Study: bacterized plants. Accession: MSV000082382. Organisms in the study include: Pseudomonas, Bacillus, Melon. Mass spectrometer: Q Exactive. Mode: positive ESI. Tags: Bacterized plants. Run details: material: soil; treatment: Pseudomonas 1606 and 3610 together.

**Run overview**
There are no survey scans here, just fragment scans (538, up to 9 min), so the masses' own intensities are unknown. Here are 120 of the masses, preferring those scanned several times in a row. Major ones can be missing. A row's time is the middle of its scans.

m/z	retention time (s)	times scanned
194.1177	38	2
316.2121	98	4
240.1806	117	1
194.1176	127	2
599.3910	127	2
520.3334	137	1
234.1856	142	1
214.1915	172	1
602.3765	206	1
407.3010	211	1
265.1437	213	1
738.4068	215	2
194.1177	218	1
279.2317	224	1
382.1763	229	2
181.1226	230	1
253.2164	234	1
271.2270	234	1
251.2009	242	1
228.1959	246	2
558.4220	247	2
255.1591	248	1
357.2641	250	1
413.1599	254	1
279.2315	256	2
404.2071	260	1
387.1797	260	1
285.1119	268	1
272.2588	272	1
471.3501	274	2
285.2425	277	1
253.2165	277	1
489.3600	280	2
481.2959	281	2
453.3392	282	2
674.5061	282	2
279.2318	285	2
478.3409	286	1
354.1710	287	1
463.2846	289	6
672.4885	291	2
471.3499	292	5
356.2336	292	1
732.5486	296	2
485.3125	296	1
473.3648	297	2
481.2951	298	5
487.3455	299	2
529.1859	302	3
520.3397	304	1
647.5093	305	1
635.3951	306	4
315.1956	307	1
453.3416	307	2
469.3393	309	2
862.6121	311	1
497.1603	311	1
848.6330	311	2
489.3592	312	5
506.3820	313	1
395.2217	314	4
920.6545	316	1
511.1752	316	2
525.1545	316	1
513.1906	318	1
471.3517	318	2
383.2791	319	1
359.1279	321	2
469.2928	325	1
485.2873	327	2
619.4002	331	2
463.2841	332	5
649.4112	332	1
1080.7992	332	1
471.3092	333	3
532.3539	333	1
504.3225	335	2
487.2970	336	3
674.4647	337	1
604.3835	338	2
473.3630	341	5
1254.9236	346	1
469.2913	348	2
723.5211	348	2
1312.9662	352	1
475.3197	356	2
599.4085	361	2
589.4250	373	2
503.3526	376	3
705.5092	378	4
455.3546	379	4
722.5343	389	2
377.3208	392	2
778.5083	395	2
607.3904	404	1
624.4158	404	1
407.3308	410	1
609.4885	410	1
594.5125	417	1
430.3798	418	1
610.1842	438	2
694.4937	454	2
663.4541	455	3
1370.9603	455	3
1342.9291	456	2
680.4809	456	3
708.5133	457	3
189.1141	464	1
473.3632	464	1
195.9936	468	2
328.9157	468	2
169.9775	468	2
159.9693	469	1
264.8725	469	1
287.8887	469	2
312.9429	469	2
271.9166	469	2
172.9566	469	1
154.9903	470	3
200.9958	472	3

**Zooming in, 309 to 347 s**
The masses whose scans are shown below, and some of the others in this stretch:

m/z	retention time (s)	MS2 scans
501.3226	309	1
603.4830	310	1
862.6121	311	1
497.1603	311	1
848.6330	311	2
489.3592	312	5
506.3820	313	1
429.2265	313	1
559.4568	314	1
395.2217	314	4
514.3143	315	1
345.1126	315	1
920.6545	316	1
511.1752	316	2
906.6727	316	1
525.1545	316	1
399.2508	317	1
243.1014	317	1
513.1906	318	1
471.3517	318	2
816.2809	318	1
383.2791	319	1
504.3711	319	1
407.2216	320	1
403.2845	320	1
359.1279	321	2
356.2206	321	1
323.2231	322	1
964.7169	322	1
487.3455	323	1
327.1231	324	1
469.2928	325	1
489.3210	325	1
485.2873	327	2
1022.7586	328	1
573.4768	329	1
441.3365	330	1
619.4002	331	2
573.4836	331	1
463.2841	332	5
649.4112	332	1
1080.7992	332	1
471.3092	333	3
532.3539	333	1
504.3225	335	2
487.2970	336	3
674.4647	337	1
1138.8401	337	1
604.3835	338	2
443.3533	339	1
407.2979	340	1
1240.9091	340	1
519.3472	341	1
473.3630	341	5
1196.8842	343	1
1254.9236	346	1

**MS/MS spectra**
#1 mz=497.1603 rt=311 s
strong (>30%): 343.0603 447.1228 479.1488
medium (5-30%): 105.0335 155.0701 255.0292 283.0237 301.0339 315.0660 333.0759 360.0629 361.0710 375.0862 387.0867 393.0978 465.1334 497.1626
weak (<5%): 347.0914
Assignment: Likely formula C30H24O7 ([M+H]+, ion C30H25O7+).
Annotated peaks: 497.1626 precursor; 479.1488 C30H23O6+ (loss of H2O); 465.1334 C29H21O6+ (loss of CH4O); 447.1228 C29H19O5+; 393.0978 C22H17O7+; 387.0867 C23H15O6+; 375.0862 C22H15O6+; 361.0710 C21H13O6+; 347.0914 C21H15O5+; 343.0603 C21H11O5+; 333.0759 C20H13O5+; 315.0660 C20H11O4+; 301.0339 C15H9O7+; 155.0701 C8H11O3+; 105.0335 C7H5O+

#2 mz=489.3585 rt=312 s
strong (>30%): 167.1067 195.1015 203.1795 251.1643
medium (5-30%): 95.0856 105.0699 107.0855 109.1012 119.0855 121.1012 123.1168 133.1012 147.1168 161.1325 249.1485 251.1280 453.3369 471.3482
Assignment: Composition C30H49O5+; not identified further.
Annotated peaks: 471.3482 C30H47O4+ (loss of H2O); 453.3369 C30H45O3+ (loss of 2 H2O); 251.1643 C15H23O3+; 251.1280 C14H19O4+; 249.1485 C15H21O3+; 203.1795 C15H23+; 195.1015 C11H15O3+; 167.1067 C10H15O2+; 161.1325 C12H17+; 147.1168 C11H15+; 133.1012 C10H13+; 123.1168 C9H15+; 119.0855 C9H11+; 109.1012 C8H13+; 107.0855 C8H11+; 105.0699 C8H9+; 95.0856 C7H11+

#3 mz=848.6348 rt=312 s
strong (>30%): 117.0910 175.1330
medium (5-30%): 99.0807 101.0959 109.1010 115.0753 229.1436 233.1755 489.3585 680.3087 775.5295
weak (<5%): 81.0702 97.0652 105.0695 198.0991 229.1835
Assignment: Likely CC(O)COC(C)COC(C)COC(C)COC(C)COC(C)COC(C)COC(C)COC(C)COC(C)COC(C)COC(C)COC(C)COC(C)CO (C42H86O15, [M+NH4]+). Class: Organooxygen compounds.
Annotated peaks: 233.1755 C12H25O4+; 229.1436 C12H21O4+; 175.1330 C9H19O3+; 117.0910 C6H13O2+; 115.0753 C6H11O2+; 109.1010 C8H13+; 105.0695 C8H9+; 101.0959 C6H13O+; 99.0807 C6H11O+; 97.0652 C6H9O+; 81.0702 C6H9+
Possible structures for C42H86O15 [M+NH4]+ (probability): CC(O)COC(C)COC(C)COC(C)COC(C)COC(C)COC(C)COC(C)COC(C)COC(C)COC(C)COC(C)COC(C)COC(C)CO (0.77); other (0.23)

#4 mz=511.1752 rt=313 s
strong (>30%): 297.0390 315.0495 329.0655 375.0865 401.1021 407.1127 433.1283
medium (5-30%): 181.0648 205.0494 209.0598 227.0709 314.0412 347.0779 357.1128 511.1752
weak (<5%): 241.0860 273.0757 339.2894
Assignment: Likely formula C31H26O7 ([M+H]+, ion C31H27O7+).
Annotated peaks: 511.1752 precursor; 433.1283 C25H21O7+ (loss of C6H6); 407.1127 C23H19O7+; 401.1021 C24H17O6+; 375.0865 C22H15O6+; 357.1128 C23H17O4+; 329.0655 C17H13O7+; 315.0495 C16H11O7+; 297.0390 C16H9O6+; 227.0709 C14H11O3+; 209.0598 C14H9O2+; 205.0494 C11H9O4+; 181.0648 C13H9O+

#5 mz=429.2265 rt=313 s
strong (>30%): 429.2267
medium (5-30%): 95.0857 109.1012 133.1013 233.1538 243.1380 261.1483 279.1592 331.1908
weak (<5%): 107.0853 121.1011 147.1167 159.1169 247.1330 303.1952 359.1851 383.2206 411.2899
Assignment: Ion formula probably C25H33O6+.
Annotated peaks: 429.2267 precursor; 383.2206 C24H31O4+ (loss of CH2O2); 359.1851 C21H27O5+ (loss of C4H6O); 331.1908 C20H27O4+ (loss of C5H6O2); 303.1952 C19H27O3+; 279.1592 C16H23O4+; 261.1483 C16H21O3+; 247.1330 C15H19O3+; 243.1380 C16H19O2+; 233.1538 C15H21O2+; 159.1169 C12H15+; 147.1167 C11H15+; 133.1013 C10H13+; 109.1012 C8H13+; 107.0853 C8H11+; 95.0857 C7H11+

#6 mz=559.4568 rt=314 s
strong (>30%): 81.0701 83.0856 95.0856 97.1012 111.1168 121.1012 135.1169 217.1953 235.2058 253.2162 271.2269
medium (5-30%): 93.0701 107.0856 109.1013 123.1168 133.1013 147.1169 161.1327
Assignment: Likely formula C32H62O7 ([M+H]+, ion C32H63O7+).
Annotated peaks: 271.2269 C16H31O3+; 253.2162 C16H29O2+; 235.2058 C16H27O+; 217.1953 C16H25+; 161.1327 C12H17+; 147.1169 C11H15+; 135.1169 C10H15+; 133.1013 C10H13+; 123.1168 C9H15+; 111.1168 C8H15+; 109.1013 C8H13+; 107.0856 C8H11+; 97.1012 C7H13+; 95.0856 C7H11+; 93.0701 C7H9+; 83.0856 C6H11+; 81.0701 C6H9+
Possible structures for C32H62O7 [M+H]+ (probability): O=C(O)CCCCCCCCC(O)CCCCCCOC(=O)CCCCCCCCC(O)CCCCCCO (0.17); O=C(O)CCCCCCCCC(CCCCCCO)OC(=O)CCCCCCCCC(O)CCCCCCO (0.06); other (0.77)

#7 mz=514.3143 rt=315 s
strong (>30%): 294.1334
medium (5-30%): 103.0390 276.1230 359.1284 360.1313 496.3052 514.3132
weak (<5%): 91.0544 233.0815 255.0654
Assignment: By mass alone: 103.0390 C4H7O3+. Ranked ion formulas (unconfirmed): C30H44NO6+, score 0.47; C28H45NNaO6+, score 0.14. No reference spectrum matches.

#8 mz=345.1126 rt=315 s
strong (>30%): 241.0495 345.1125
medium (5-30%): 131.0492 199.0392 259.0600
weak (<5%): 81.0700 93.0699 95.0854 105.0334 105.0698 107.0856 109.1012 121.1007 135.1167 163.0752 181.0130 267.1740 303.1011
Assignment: Likely formula C22H16O4 ([M+H]+, ion C22H17O4+).
Annotated peaks: 345.1125 precursor; 303.1011 C20H15O3+ (loss of C2H2O); 241.0495 C14H9O4+; 199.0392 C12H7O3+; 131.0492 C9H7O+
Possible structures for C22H16O4 [M+H]+ (probability): 1-(5-benzoyl-2,4-dihydroxyphenyl)-3-phenylprop-2-en-1-one, O=C(C=Cc1ccccc1)c1cc(C(=O)c2ccccc2)c(O)cc1O (0.14); other (0.86)

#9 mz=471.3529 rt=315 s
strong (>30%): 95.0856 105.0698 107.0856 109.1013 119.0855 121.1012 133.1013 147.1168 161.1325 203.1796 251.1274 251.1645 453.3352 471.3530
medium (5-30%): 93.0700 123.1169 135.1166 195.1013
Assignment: By mass alone: 161.1325 C12H17+, 147.1168 C11H15+, 135.1166 C10H15+, 133.1013 C10H13+, 123.1169 C9H15+, 119.0855 C9H11+, 109.1013 C8H13+, 107.0856 C8H11+, 105.0698 C8H9+, 95.0856 C7H11+, 93.0700 C7H9+. No confident formula. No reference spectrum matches.

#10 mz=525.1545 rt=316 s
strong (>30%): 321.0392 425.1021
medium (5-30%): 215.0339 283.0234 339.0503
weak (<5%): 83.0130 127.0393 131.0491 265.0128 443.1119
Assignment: Ranked ion formulas (unconfirmed): C31H25O8+, score 0.22. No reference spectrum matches.

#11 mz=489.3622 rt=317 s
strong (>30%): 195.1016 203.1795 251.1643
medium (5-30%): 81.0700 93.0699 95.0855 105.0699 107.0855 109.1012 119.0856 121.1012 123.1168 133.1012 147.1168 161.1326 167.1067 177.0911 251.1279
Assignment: By mass alone: 161.1326 C12H17+, 147.1168 C11H15+, 133.1012 C10H13+, 123.1168 C9H15+, 119.0856 C9H11+, 109.1012 C8H13+, 107.0855 C8H11+, 105.0699 C8H9+, 95.0855 C7H11+, 93.0699 C7H9+, 81.0700 C6H9+. Ranked ion formulas (unconfirmed): C27H53O5S+, score 0.21; C24H49N4O6+, score 0.08. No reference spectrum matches.

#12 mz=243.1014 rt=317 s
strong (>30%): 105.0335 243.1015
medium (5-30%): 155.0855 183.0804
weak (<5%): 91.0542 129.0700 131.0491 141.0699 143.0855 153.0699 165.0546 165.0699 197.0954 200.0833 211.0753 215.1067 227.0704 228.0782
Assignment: Composition C15H15O3+; not identified further.
Annotated peaks: 243.1015 precursor; 215.1067 C14H15O2+ (loss of CO); 211.0753 C14H11O2+ (loss of CH4O); 183.0804 C13H11O+ (loss of C2H4O2); 165.0699 C13H9+ (loss of C2H6O3); 165.0546 C9H9O3+ (loss of C6H6); 155.0855 C12H11+ (loss of C3H4O3); 153.0699 C12H9+ (loss of C3H6O3); 143.0855 C11H11+; 131.0491 C9H7O+; 105.0335 C7H5O+; 91.0542 C7H7+

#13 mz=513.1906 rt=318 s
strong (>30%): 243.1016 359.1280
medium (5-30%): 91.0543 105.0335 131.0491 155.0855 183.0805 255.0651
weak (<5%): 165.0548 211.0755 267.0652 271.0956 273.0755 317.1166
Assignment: Likely formula C31H28O7 ([M+H]+, ion C31H29O7+).
Annotated peaks: 359.1280 C23H19O4+; 255.0651 C15H11O4+; 243.1016 C15H15O3+; 183.0805 C13H11O+; 155.0855 C12H11+; 131.0491 C9H7O+; 105.0335 C7H5O+; 91.0543 C7H7+
Possible structures for C31H28O7 [M+H]+ (probability): COc1cc(O)c(C(c2ccccc2)c2c(O)c(C)c(O)c3c2OC(c2ccccc2)CC3=O)c(O)c1C (0.10); other (0.90)

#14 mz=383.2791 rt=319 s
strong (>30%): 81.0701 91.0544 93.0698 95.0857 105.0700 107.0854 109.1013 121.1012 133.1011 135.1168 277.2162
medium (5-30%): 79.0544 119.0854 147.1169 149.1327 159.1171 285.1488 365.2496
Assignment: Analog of MG 18:3; mass difference +30.0106, +CH2O. (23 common, 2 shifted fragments) Formula C22H38O5, [M+H]+. The scaffold is a hypothesis.
Annotated peaks: 159.1171 C12H15+; 149.1327 C11H17+; 147.1169 C11H15+; 135.1168 C10H15+; 133.1011 C10H13+; 119.0854 C9H11+; 109.1013 C8H13+; 107.0854 C8H11+; 105.0700 C8H9+; 95.0857 C7H11+; 93.0698 C7H9+; 91.0544 C7H7+; 81.0701 C6H9+; 79.0544 C6H7+

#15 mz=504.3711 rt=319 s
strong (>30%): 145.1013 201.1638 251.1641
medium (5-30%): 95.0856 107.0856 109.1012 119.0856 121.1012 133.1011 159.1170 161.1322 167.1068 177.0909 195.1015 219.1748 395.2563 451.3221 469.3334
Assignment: Likely formula C30H46O5 ([M+NH4]+, ion C30H50NO5+).
Annotated peaks: 469.3334 C30H45O4+ (loss of H2O + NH3); 451.3221 C30H43O3+ (loss of 2 H2O + NH3); 251.1641 C15H23O3+; 219.1748 C15H23O+; 201.1638 C15H21+; 195.1015 C11H15O3+; 177.0909 C11H13O2+; 167.1068 C10H15O2+; 161.1322 C12H17+; 159.1170 C12H15+; 145.1013 C11H13+; 133.1011 C10H13+; 119.0856 C9H11+; 109.1012 C8H13+; 107.0856 C8H11+; 95.0856 C7H11+

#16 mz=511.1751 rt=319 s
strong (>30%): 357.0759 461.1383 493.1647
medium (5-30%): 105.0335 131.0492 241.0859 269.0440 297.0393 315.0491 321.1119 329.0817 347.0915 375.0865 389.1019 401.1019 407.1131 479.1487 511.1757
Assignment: Likely formula C31H26O7 ([M+H]+, ion C31H27O7+).
Annotated peaks: 511.1757 precursor; 493.1647 C31H25O6+ (loss of H2O); 479.1487 C30H23O6+ (loss of CH4O); 461.1383 C30H21O5+; 407.1131 C23H19O7+; 401.1019 C24H17O6+; 389.1019 C23H17O6+; 375.0865 C22H15O6+; 357.0759 C22H13O5+; 347.0915 C21H15O5+; 329.0817 C21H13O4+; 321.1119 C20H17O4+; 315.0491 C16H11O7+; 297.0393 C16H9O6+; 269.0440 C15H9O5+; 241.0859 C15H13O3+; 131.0492 C9H7O+; 105.0335 C7H5O+

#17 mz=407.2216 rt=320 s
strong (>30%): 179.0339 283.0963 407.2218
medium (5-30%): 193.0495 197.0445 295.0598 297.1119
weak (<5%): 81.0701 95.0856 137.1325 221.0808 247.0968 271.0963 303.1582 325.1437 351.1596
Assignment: Likely formula C26H30O4 ([M+H]+, ion C26H31O4+).
Annotated peaks: 407.2218 precursor; 297.1119 C18H17O4+; 283.0963 C17H15O4+; 193.0495 C10H9O4+; 179.0339 C9H7O4+; 81.0701 C6H9+
Possible structures for C26H30O4 [M+H]+ (probability): 8-geranylpinostrobin, COc1cc(O)c2c(c1CC=C(C)CCC=C(C)C)OC(c1ccccc1)CC2=O (0.10); other (0.90)

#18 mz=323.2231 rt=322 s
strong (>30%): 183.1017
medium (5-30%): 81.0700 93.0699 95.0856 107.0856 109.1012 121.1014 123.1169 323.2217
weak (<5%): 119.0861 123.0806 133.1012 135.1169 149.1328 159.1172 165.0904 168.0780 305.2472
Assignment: Ion formula probably C19H31O4+.
Annotated peaks: 323.2217 precursor; 183.1017 C10H15O3+; 123.1169 C9H15+; 109.1012 C8H13+; 107.0856 C8H11+; 95.0856 C7H11+; 93.0699 C7H9+; 81.0700 C6H9+

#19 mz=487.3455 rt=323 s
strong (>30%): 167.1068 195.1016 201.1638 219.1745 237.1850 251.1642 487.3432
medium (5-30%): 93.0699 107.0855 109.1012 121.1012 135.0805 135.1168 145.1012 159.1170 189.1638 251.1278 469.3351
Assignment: Comes out with scan 15, and the two masses fit one molecule, C30H46O5, as [M+NH4]+ there and [M+H]+ here. So this ion is probably C30H47O5+.
Annotated peaks: 487.3432 precursor; 251.1642 C15H23O3+; 251.1278 C14H19O4+; 237.1850 C15H25O2+; 219.1745 C15H23O+; 201.1638 C15H21+; 195.1016 C11H15O3+; 189.1638 C14H21+; 167.1068 C10H15O2+; 159.1170 C12H15+; 145.1012 C11H13+; 135.1168 C10H15+; 135.0805 C9H11O+; 109.1012 C8H13+; 107.0855 C8H11+; 93.0699 C7H9+

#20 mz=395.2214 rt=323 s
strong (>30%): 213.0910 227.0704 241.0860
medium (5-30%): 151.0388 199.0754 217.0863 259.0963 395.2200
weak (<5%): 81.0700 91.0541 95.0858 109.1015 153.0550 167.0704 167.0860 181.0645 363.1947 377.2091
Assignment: Composition C25H31O4+; not identified further.
Annotated peaks: 395.2200 precursor; 377.2091 C25H29O3+ (loss of H2O); 259.0963 C15H15O4+; 241.0860 C15H13O3+; 227.0704 C14H11O3+; 217.0863 C13H13O3+; 213.0910 C14H13O2+; 199.0754 C13H11O2+; 151.0388 C8H7O3+

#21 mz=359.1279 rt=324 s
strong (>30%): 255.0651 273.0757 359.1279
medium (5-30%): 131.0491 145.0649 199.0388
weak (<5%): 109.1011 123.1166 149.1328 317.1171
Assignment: Likely formula C23H18O4 ([M+H]+, ion C23H19O4+).
Annotated peaks: 359.1279 precursor; 255.0651 C15H11O4+; 199.0388 C12H7O3+; 145.0649 C10H9O+; 131.0491 C9H7O+
Possible structures for C23H18O4 [M+H]+ (probability): Cc1c(O)c(C(=O)C=Cc2ccccc2)c(C=Cc2ccccc2)oc1=O (in silico) (0.17); other (0.83)

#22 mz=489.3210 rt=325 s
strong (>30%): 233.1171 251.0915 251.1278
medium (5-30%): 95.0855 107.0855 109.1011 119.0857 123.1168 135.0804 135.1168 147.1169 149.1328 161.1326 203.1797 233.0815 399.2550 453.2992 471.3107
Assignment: Composition C29H45O6+; not identified further.
Annotated peaks: 471.3107 C29H43O5+ (loss of H2O); 453.2992 C29H41O4+ (loss of 2 H2O); 399.2550 C25H35O4+ (loss of C4H10O2); 251.1278 C14H19O4+; 251.0915 C13H15O5+; 233.1171 C14H17O3+; 233.0815 C13H13O4+; 203.1797 C15H23+; 161.1326 C12H17+; 149.1328 C11H17+; 147.1169 C11H15+; 135.1168 C10H15+; 135.0804 C9H11O+; 123.1168 C9H15+; 119.0857 C9H11+; 109.1011 C8H13+; 107.0855 C8H11+; 95.0855 C7H11+

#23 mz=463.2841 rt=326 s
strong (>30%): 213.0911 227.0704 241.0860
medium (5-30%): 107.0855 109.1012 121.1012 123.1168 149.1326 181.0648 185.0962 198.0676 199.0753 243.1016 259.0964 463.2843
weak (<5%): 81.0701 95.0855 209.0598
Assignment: Ranked ion formulas (unconfirmed): C30H39O4+, score 0.78. Top candidate: [M+H]+ of C30H38O4. If C30H39O4+: fragments: 259.0964 C15H15O4+, 243.1016 C15H15O3+, 241.0860 C15H13O3+, 227.0704 C14H11O3+, 213.0911 C14H13O2+, 209.0598 C14H9O2+, 199.0753 C13H11O2+, 185.0962 C13H13O+, 181.0648 C13H9O+, 149.1326 C11H17+, 123.1168 C9H15+, 109.1012 C8H13+, 107.0855 C8H11+, 95.0855 C7H11+, 81.0701 C6H9+. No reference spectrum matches.

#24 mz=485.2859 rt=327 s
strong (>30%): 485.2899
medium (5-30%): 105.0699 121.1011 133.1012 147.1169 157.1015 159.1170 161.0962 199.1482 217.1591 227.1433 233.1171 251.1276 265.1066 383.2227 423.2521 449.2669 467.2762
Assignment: Ion formula probably C27H42NaO6+.
Annotated peaks: 485.2899 precursor; 467.2762 C27H40NaO5+ (loss of H2O); 383.2227 C24H31O4+; 265.1066 C14H17O5+; 251.1276 C14H19O4+; 233.1171 C14H17O3+; 227.1433 C16H19O+; 217.1591 C15H21O+; 199.1482 C15H19+; 161.0962 C11H13O+; 159.1170 C12H15+; 157.1015 C12H13+; 147.1169 C11H15+; 133.1012 C10H13+; 105.0699 C8H9+

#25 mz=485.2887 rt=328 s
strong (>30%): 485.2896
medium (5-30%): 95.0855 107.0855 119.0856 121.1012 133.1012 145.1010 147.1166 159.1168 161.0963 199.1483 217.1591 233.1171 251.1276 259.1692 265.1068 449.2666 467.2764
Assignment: Ion formula probably C27H42NaO6+.
Annotated peaks: 485.2896 precursor; 467.2764 C27H40NaO5+ (loss of H2O); 265.1068 C14H17O5+; 259.1692 C17H23O2+; 251.1276 C14H19O4+; 233.1171 C14H17O3+; 217.1591 C15H21O+; 199.1483 C15H19+; 161.0963 C11H13O+; 159.1168 C12H15+; 147.1166 C11H15+; 145.1010 C11H13+; 133.1012 C10H13+; 119.0856 C9H11+; 107.0855 C8H11+; 95.0855 C7H11+

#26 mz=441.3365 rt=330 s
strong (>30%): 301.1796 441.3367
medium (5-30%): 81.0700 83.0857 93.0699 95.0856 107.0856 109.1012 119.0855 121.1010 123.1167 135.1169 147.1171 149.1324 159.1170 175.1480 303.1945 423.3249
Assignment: Composition C29H45O3+; not identified further. Class: Steroids and steroid derivatives.
Annotated peaks: 441.3367 precursor; 423.3249 C29H43O2+ (loss of H2O); 303.1945 C19H27O3+; 301.1796 C19H25O3+; 175.1480 C13H19+; 159.1170 C12H15+; 149.1324 C11H17+; 147.1171 C11H15+; 135.1169 C10H15+; 123.1167 C9H15+; 119.0855 C9H11+; 109.1012 C8H13+; 107.0856 C8H11+; 95.0856 C7H11+; 93.0699 C7H9+; 83.0857 C6H11+; 81.0700 C6H9+

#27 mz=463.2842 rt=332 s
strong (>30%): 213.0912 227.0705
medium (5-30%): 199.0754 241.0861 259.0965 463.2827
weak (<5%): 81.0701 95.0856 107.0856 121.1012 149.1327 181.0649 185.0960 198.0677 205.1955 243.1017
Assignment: Ranked ion formulas (unconfirmed): C30H39O4+, score 0.79. Top candidate: [M+H]+ of C30H38O4. If C30H39O4+: assigned ions: 259.0965 C15H15O4+, 241.0861 C15H13O3+, 227.0705 C14H11O3+, 213.0912 C14H13O2+, 199.0754 C13H11O2+, 181.0649 C13H9O+. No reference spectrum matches.

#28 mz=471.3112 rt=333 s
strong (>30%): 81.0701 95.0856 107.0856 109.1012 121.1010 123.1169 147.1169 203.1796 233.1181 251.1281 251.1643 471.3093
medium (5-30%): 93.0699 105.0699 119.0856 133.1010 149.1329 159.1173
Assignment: Ion formula probably C29H43O5+.
Annotated peaks: 471.3093 precursor; 251.1643 C15H23O3+; 251.1281 C14H19O4+; 233.1181 C14H17O3+; 203.1796 C15H23+; 159.1173 C12H15+; 149.1329 C11H17+; 147.1169 C11H15+; 133.1010 C10H13+; 123.1169 C9H15+; 119.0856 C9H11+; 109.1012 C8H13+; 107.0856 C8H11+; 105.0699 C8H9+; 95.0856 C7H11+; 93.0699 C7H9+; 81.0701 C6H9+

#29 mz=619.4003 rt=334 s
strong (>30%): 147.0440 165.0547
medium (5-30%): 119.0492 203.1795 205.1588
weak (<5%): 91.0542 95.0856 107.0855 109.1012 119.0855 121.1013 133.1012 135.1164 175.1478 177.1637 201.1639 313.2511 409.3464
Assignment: [M+H]+ of C39H54O6; a weak lead is 3-O-cis-Coumaroylmaslinic acid, CC1(C)CCC2(C(=O)O)CCC3(C)C(=CCC4C5(C)CC(O)C(OC(=O)C=Cc6ccc(O)cc6)C(C)(C)C5CCC43C)C2C1 or something close to it. Class: Prenol lipids.
Annotated peaks: 409.3464 C29H45O+; 205.1588 C14H21O+; 203.1795 C15H23+; 177.1637 C13H21+; 165.0547 C9H9O3+; 147.0440 C9H7O2+; 133.1012 C10H13+; 119.0492 C8H7O+; 91.0542 C7H7+
Possible structures for C39H54O6 [M+H]+ (probability): 3-O-cis-Coumaroylmaslinic acid, CC1(C)CCC2(C(=O)O)CCC3(C)C(=CCC4C5(C)CC(O)C(OC(=O)C=Cc6ccc(O)cc6)C(C)(C)C5CCC43C)C2C1 (0.19); CC1CCC2(C(=O)O)CCC3(C)C(=CCC4C5(C)CC(O)C(OC(=O)C=Cc6ccc(O)cc6)C(C)(C)C5CCC43C)C2C1C (0.08); other (0.73)

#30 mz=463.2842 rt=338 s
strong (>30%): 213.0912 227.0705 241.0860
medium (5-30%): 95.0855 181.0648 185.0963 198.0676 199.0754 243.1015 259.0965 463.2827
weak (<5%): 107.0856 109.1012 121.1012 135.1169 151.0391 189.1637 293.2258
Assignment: Reads as siloxane background ion. A better scan would help confirm this.

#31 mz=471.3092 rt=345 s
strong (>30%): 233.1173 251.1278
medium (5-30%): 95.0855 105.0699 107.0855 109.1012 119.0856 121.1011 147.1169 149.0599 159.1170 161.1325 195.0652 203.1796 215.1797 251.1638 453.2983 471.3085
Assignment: Composition C29H43O5+; not identified further.
Annotated peaks: 471.3085 precursor; 453.2983 C29H41O4+ (loss of H2O); 251.1638 C15H23O3+; 251.1278 C14H19O4+; 233.1173 C14H17O3+; 215.1797 C16H23+; 203.1796 C15H23+; 195.0652 C10H11O4+; 161.1325 C12H17+; 159.1170 C12H15+; 149.0599 C9H9O2+; 147.1169 C11H15+; 119.0856 C9H11+; 109.1012 C8H13+; 107.0855 C8H11+; 105.0699 C8H9+; 95.0855 C7H11+

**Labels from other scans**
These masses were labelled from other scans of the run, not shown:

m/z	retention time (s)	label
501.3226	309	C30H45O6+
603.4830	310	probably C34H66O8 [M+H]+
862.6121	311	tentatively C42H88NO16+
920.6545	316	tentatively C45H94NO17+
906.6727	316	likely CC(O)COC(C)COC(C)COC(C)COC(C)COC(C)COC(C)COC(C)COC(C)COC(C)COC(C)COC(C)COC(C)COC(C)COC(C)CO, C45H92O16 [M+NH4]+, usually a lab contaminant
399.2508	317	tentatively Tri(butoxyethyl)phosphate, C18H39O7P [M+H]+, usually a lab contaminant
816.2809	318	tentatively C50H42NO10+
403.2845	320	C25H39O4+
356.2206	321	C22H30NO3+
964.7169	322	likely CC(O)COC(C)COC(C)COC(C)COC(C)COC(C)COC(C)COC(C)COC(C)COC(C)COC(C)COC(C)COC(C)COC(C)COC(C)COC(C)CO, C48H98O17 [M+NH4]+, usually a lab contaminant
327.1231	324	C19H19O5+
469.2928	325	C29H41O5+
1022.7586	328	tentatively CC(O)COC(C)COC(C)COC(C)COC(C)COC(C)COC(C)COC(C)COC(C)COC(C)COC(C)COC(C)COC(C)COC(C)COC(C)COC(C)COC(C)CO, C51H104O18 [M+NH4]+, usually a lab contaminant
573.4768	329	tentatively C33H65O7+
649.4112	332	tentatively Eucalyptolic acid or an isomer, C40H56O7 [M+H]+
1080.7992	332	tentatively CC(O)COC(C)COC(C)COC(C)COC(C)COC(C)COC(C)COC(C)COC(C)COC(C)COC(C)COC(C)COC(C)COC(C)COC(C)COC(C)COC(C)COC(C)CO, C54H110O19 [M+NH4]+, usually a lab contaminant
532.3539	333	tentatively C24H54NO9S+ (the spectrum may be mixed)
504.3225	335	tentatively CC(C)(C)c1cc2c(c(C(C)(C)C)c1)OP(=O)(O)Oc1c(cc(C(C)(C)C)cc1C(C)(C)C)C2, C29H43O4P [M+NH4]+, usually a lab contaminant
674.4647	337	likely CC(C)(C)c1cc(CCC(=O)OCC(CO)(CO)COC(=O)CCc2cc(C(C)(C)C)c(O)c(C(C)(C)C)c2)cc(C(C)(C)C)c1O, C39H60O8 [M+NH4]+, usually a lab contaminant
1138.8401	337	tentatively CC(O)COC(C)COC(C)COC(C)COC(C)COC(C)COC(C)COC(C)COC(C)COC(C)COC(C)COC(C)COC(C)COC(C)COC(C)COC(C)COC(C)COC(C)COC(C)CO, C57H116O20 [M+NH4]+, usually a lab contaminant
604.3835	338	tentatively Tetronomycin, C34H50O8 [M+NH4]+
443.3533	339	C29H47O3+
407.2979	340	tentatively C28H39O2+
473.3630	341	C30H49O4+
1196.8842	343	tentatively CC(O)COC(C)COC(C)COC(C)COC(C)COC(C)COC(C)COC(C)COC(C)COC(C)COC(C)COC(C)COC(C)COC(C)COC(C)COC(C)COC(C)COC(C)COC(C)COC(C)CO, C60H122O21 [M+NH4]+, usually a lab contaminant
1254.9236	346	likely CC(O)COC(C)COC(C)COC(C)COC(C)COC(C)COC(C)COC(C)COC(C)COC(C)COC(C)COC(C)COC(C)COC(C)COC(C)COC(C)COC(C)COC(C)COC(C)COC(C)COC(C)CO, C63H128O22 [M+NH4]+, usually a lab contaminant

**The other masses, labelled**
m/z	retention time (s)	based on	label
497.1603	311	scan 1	probably C30H24O7 [M+H]+
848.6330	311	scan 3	likely CC(O)COC(C)COC(C)COC(C)COC(C)COC(C)COC(C)COC(C)COC(C)COC(C)COC(C)COC(C)COC(C)COC(C)CO, C42H86O15 [M+NH4]+, usually a lab contaminant
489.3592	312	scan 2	C30H49O5+
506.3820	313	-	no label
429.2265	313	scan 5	tentatively C25H33O6+
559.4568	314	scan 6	probably C32H62O7 [M+H]+
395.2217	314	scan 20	C25H31O4+
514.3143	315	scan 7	no label
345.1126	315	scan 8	probably C22H16O4 [M+H]+
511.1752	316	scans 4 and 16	probably C31H26O7 [M+H]+
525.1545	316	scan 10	no label
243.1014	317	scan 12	C15H15O3+
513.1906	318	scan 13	probably C31H28O7 [M+H]+
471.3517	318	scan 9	no label
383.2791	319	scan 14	probably C22H38O5 [M+H]+
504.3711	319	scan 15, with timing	probably [M+NH4]+ of the molecule that gives 487.3455 (C30H46O5)
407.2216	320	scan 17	probably C26H30O4 [M+H]+
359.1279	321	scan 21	probably C23H18O4 [M+H]+
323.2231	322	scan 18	tentatively C19H31O4+
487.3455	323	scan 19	probably C30H46O5 [M+H]+
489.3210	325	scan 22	C29H45O6+
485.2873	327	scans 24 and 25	tentatively C27H42NaO6+
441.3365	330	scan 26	C29H45O3+
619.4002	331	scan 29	tentatively 3-O-cis-Coumaroylmaslinic acid or an isomer, C39H54O6 [M+H]+
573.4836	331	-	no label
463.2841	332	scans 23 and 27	no label
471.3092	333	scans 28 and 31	tentatively C29H43O5+
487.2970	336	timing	probably [M+H]+ of the molecule that gives 504.3225 (C29H43O4P), usually a lab contaminant
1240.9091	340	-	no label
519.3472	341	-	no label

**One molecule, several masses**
- At 323 s, 2 masses probably come from one molecule, C30H46O5: 487.3455 [M+H]+ and 504.3711 [M+NH4]+.
- At 335 s, 2 masses probably come from one molecule, tentatively CC(C)(C)c1cc2c(c(C(C)(C)C)c1)OP(=O)(O)Oc1c(cc(C(C)(C)C)cc1C(C)(C)C)C2 (C29H43O4P), usually a lab contaminant: 504.3225 [M+NH4]+ and 487.2970 [M+H]+.